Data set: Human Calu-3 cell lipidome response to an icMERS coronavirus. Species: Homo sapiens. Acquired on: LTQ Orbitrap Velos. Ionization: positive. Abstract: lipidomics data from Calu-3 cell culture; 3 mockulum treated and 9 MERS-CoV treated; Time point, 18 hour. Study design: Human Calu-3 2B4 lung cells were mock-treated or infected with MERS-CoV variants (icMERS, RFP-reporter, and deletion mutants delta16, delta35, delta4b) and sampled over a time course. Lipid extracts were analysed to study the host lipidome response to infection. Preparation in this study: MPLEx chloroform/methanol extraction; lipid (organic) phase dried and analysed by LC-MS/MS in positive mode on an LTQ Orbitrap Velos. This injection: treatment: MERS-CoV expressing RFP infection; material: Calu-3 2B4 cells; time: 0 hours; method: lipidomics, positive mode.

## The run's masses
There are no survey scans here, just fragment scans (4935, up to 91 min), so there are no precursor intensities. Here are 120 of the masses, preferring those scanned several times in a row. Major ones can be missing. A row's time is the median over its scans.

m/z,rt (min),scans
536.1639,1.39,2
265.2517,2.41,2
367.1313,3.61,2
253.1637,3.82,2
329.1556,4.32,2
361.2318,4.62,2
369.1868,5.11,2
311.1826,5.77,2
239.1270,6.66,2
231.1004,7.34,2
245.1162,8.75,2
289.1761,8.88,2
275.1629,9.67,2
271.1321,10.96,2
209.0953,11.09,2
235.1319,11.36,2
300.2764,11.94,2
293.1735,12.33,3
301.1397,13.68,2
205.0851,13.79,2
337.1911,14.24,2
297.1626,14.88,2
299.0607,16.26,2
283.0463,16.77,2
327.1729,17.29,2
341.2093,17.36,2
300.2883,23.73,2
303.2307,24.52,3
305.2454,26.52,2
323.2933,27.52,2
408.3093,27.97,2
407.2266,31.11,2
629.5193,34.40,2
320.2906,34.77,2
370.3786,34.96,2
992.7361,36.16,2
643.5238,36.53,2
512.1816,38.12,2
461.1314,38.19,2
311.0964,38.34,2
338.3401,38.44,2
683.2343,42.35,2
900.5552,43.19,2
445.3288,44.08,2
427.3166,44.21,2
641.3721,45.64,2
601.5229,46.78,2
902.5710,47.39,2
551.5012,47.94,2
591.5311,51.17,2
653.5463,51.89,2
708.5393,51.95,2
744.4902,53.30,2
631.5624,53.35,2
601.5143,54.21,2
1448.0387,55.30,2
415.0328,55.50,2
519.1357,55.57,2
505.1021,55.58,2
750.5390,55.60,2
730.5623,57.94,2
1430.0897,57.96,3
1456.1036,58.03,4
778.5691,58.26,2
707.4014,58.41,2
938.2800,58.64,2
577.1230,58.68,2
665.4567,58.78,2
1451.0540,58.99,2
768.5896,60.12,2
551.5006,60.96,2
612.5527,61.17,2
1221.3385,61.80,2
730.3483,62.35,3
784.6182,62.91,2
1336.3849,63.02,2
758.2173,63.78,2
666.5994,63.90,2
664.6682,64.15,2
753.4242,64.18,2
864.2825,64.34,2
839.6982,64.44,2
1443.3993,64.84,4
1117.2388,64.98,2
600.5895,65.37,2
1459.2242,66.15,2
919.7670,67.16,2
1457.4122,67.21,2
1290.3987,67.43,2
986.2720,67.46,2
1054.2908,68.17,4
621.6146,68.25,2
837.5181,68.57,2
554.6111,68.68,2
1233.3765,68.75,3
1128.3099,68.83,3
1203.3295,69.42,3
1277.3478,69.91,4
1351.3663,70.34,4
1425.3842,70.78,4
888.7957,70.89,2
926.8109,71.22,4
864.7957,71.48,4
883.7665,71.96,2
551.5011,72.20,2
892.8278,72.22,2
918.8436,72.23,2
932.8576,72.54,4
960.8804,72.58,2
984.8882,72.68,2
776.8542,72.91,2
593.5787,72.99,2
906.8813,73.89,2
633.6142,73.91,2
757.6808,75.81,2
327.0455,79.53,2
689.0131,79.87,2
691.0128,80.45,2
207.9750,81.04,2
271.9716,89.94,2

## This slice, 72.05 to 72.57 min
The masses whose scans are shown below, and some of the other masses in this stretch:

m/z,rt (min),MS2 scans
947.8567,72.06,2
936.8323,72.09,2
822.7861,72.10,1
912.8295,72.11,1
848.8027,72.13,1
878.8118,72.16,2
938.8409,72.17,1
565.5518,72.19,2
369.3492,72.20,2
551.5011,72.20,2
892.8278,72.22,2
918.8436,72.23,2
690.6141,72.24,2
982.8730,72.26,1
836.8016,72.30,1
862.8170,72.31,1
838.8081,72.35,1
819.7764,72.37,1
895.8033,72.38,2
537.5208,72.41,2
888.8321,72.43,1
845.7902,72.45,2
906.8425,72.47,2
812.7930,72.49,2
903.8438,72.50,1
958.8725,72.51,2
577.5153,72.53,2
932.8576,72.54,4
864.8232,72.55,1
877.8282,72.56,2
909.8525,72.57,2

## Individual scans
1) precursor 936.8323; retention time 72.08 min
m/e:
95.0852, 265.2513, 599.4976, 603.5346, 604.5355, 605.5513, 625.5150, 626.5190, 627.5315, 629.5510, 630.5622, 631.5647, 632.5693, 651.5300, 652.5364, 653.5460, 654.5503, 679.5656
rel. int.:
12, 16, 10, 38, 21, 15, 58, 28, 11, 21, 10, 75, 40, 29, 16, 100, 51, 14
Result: Tentative composition C61H110NO5+.

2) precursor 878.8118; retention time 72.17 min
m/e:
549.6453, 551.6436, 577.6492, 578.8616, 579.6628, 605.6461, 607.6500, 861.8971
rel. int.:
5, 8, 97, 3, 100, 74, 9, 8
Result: Tentative composition C55H108NO6+. (p = 0.68)

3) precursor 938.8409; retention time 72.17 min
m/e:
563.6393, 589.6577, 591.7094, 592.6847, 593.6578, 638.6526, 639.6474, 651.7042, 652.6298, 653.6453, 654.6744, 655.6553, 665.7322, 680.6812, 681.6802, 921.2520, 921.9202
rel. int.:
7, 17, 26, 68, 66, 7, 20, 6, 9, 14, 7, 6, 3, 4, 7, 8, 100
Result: Tentative composition C61H110NO5+. What was isolated is the M+2 isotope of that ion.

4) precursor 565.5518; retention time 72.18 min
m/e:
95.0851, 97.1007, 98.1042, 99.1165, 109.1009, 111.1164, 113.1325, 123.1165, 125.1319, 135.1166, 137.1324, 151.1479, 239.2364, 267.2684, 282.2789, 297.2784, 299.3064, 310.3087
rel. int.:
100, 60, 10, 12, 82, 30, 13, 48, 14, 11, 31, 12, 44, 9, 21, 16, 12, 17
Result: Ranked ion formulas (unconfirmed): C37H73O3+, score 0.68. Top candidate: [M+H]+ of C37H72O3. Under C37H73O3+: peaks explained: 297.2784 C19H37O2+, 267.2684 C18H35O+, 239.2364 C16H31O+, 151.1479 C11H19+, 137.1324 C10H17+, 135.1166 C10H15+, 125.1319 C9H17+, 123.1165 C9H15+, 113.1325 C8H17+, 111.1164 C8H15+, 109.1009 C8H13+, 99.1165 C7H15+, 97.1007 C7H13+, 95.0851 C7H11+.

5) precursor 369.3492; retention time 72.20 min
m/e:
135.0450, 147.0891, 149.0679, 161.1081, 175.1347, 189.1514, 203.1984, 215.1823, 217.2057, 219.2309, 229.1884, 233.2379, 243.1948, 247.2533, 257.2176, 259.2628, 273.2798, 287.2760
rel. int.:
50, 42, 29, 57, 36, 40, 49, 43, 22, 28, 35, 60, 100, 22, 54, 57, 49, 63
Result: Ion formula C27H45+; adduct and structure open. This scan alone may not settle the call. Some main peaks are unassigned, so the spectrum may be mixed.

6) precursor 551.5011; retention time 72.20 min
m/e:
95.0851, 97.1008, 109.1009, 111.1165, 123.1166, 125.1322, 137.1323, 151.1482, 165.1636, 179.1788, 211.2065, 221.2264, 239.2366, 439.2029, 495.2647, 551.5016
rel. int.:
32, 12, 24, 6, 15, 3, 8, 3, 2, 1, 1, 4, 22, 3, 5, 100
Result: Ion formula C35H67O4+; adduct and structure open. (p = 1.00).
Peaks: 551.5016: C35H67O4+ (precursor); 239.2366: C16H31O+; 221.2264: C16H29+; 165.1636: C12H21+; 151.1482: C11H19+; 137.1323: C10H17+; 125.1322: C9H17+; 123.1166: C9H15+; 111.1165: C8H15+; 109.1009: C8H13+; 97.1008: C7H13+; 95.0851: C7H11+

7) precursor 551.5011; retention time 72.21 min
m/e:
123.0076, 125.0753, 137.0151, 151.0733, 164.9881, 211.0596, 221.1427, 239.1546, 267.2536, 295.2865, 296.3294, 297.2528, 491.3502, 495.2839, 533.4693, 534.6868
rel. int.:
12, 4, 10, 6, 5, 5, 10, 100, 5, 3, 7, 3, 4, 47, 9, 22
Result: Ion formula C35H67O4+; adduct and structure open. This scan alone may not settle the call.

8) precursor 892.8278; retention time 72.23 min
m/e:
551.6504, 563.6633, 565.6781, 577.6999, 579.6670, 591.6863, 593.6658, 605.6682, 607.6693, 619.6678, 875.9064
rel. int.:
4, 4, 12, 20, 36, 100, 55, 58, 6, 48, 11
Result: Ion formula C56H110NO6+; adduct and structure open. This scan alone may not settle the call.

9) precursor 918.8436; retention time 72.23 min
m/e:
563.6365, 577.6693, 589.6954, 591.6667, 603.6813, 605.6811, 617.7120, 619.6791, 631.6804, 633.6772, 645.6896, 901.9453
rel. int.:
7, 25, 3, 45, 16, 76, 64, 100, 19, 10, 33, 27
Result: Tentative composition C58H112NO6+. This scan alone may not settle the call.

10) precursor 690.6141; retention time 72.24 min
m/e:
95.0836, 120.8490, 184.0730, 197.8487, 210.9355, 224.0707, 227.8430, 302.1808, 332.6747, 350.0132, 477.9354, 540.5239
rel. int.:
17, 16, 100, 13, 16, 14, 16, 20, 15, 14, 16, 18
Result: Ranked ion formulas (unconfirmed): C40H85NO5P+, score 0.09.

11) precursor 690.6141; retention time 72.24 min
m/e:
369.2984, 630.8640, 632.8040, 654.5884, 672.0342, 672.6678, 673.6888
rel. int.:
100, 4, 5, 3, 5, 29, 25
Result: Tentative composition C47H80NO2+. This scan alone may not settle the call. Some main peaks are unassigned, so the spectrum may be mixed.

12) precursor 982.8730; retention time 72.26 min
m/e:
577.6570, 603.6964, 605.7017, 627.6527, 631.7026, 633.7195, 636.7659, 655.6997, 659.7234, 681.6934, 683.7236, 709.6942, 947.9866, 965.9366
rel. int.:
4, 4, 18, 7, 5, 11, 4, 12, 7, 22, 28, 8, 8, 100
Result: Tentative composition C63H116NO6+. This scan alone may not settle the call. Some main peaks are unassigned, so the spectrum may be mixed.

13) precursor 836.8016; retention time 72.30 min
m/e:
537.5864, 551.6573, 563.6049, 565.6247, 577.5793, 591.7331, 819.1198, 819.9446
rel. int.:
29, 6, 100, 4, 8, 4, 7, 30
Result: Tentative composition C53H106NO5+.

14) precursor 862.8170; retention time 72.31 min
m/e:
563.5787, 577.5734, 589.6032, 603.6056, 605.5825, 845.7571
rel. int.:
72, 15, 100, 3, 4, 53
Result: Tentative composition C55H108NO5+.

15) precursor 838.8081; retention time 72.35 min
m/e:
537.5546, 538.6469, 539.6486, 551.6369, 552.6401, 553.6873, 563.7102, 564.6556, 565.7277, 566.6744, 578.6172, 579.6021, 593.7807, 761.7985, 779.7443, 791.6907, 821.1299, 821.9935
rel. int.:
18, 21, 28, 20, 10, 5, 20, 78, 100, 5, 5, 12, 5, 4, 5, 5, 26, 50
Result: Tentative composition C53H106NO5+. What was isolated is the M+2 isotope of that ion.

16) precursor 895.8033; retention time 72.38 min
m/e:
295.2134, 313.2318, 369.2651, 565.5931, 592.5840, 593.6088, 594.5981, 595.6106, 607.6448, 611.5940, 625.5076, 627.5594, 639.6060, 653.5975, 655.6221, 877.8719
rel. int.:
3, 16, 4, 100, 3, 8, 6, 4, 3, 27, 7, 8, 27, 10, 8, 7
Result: C59H107O5+; most likely C59H106O5 as [M+H]+. No structure assigned. This scan alone may not settle the call. (p = 0.88).
Peaks: 655.6221: C41H83O5+; 639.6060: C44H79O2+; 611.5940: C39H79O4+; 565.5931: C38H77O2+

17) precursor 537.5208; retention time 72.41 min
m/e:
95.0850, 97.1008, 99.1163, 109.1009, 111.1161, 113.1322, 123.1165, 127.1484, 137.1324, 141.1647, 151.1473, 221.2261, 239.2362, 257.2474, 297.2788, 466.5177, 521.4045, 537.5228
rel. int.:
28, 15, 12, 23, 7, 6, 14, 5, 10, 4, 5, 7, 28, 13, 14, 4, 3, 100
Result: Ranked ion formulas (unconfirmed): C35H69O3+, score 0.83. Top candidate: [M+H]+ of C35H68O3. Under C35H69O3+: assigned ions: 297.2788 C19H37O2+, 257.2474 C16H33O2+, 239.2362 C16H31O+, 221.2261 C16H29+, 151.1473 C11H19+, 137.1324 C10H17+, 127.1484 C9H19+, 123.1165 C9H15+, 113.1322 C8H17+, 111.1161 C8H15+, 109.1009 C8H13+, 99.1163 C7H15+, 97.1008 C7H13+, 95.0850 C7H11+.

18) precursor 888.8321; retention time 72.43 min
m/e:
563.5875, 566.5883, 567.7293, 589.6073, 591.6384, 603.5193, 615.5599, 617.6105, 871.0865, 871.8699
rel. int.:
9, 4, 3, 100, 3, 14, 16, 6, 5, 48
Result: Tentative composition C57H110NO5+. This scan alone may not settle the call.

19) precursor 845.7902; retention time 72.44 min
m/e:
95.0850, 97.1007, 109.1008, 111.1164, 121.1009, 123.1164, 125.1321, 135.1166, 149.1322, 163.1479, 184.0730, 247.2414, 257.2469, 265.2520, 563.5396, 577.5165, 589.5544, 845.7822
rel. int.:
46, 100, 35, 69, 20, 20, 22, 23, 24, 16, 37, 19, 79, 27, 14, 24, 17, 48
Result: Small ions: 163.1479 C12H19+, 149.1322 C11H17+, 135.1166 C10H15+, 125.1321 C9H17+, 123.1164 C9H15+, 121.1009 C9H13+, 111.1164 C8H15+, 109.1008 C8H13+, 97.1007 C7H13+, 95.0850 C7H11+.

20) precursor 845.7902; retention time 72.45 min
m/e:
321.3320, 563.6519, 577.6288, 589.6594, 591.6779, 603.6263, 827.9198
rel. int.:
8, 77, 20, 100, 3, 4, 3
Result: Tentative composition C55H105O5+. This scan alone may not settle the call.

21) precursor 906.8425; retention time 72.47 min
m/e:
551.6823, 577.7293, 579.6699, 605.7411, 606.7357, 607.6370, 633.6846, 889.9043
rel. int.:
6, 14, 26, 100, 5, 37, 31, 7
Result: Tentative composition C57H112NO6+. This scan alone may not settle the call.

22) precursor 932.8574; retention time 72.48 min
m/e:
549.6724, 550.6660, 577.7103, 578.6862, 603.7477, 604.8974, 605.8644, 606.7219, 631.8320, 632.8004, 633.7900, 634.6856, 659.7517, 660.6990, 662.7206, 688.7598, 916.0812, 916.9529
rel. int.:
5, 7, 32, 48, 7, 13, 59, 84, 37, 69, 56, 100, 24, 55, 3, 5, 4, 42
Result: Tentative composition C59H114NO6+.

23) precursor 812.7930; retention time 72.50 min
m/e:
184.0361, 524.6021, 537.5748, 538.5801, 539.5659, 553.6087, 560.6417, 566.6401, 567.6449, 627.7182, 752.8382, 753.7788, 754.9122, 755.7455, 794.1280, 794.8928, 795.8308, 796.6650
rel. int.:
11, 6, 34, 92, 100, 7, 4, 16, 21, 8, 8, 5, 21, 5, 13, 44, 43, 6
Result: Tentative composition C51H104NO5+. What was isolated is the M+2 isotope of that ion.

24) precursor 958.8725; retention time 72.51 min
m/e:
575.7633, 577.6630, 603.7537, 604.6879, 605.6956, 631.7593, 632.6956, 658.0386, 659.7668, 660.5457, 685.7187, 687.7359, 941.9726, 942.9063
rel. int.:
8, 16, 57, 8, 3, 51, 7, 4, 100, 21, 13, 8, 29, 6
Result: Tentative composition C61H116NO6+.

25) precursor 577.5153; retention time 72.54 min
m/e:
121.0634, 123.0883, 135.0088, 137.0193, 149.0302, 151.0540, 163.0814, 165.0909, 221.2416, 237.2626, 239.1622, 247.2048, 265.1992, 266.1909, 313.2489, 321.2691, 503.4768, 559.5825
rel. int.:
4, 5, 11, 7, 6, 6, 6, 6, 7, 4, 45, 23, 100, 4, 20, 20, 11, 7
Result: Tentative composition C37H69O4+. This scan alone may not settle the call.

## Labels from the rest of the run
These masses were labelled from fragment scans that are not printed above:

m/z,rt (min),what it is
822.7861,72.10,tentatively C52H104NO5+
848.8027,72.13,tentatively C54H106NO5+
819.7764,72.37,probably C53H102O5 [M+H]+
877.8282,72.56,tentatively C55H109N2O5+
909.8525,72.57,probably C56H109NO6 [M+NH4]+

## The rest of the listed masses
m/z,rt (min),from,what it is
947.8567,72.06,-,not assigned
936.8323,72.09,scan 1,tentatively C61H110NO5+
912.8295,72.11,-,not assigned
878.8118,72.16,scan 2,tentatively C55H108NO6+
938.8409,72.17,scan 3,perhaps an isotope peak of C61H110NO5+
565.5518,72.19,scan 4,not assigned
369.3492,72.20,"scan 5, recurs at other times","probably C27H45+ (the spectrum may be mixed) (perhaps background, or a peak's tail)"
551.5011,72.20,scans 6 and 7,C35H67O4+
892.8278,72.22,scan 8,probably C56H110NO6+
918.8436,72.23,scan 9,tentatively C58H112NO6+
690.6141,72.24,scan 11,tentatively C47H80NO2+ (the spectrum may be mixed)
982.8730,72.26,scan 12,tentatively C63H116NO6+ (the spectrum may be mixed)
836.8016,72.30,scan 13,tentatively C53H106NO5+
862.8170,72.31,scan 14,tentatively C55H108NO5+
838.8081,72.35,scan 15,perhaps an isotope peak of C53H106NO5+
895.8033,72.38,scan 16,probably C59H106O5 [M+H]+
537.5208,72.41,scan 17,not assigned
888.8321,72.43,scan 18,tentatively C57H110NO5+
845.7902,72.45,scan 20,tentatively C55H105O5+
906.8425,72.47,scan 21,tentatively C57H112NO6+
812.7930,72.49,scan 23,perhaps an isotope peak of C51H104NO5+
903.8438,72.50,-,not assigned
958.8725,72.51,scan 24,tentatively C61H116NO6+
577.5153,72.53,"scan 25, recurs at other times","tentatively C37H69O4+ (perhaps background, or a peak's tail)"
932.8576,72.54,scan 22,tentatively C59H114NO6+
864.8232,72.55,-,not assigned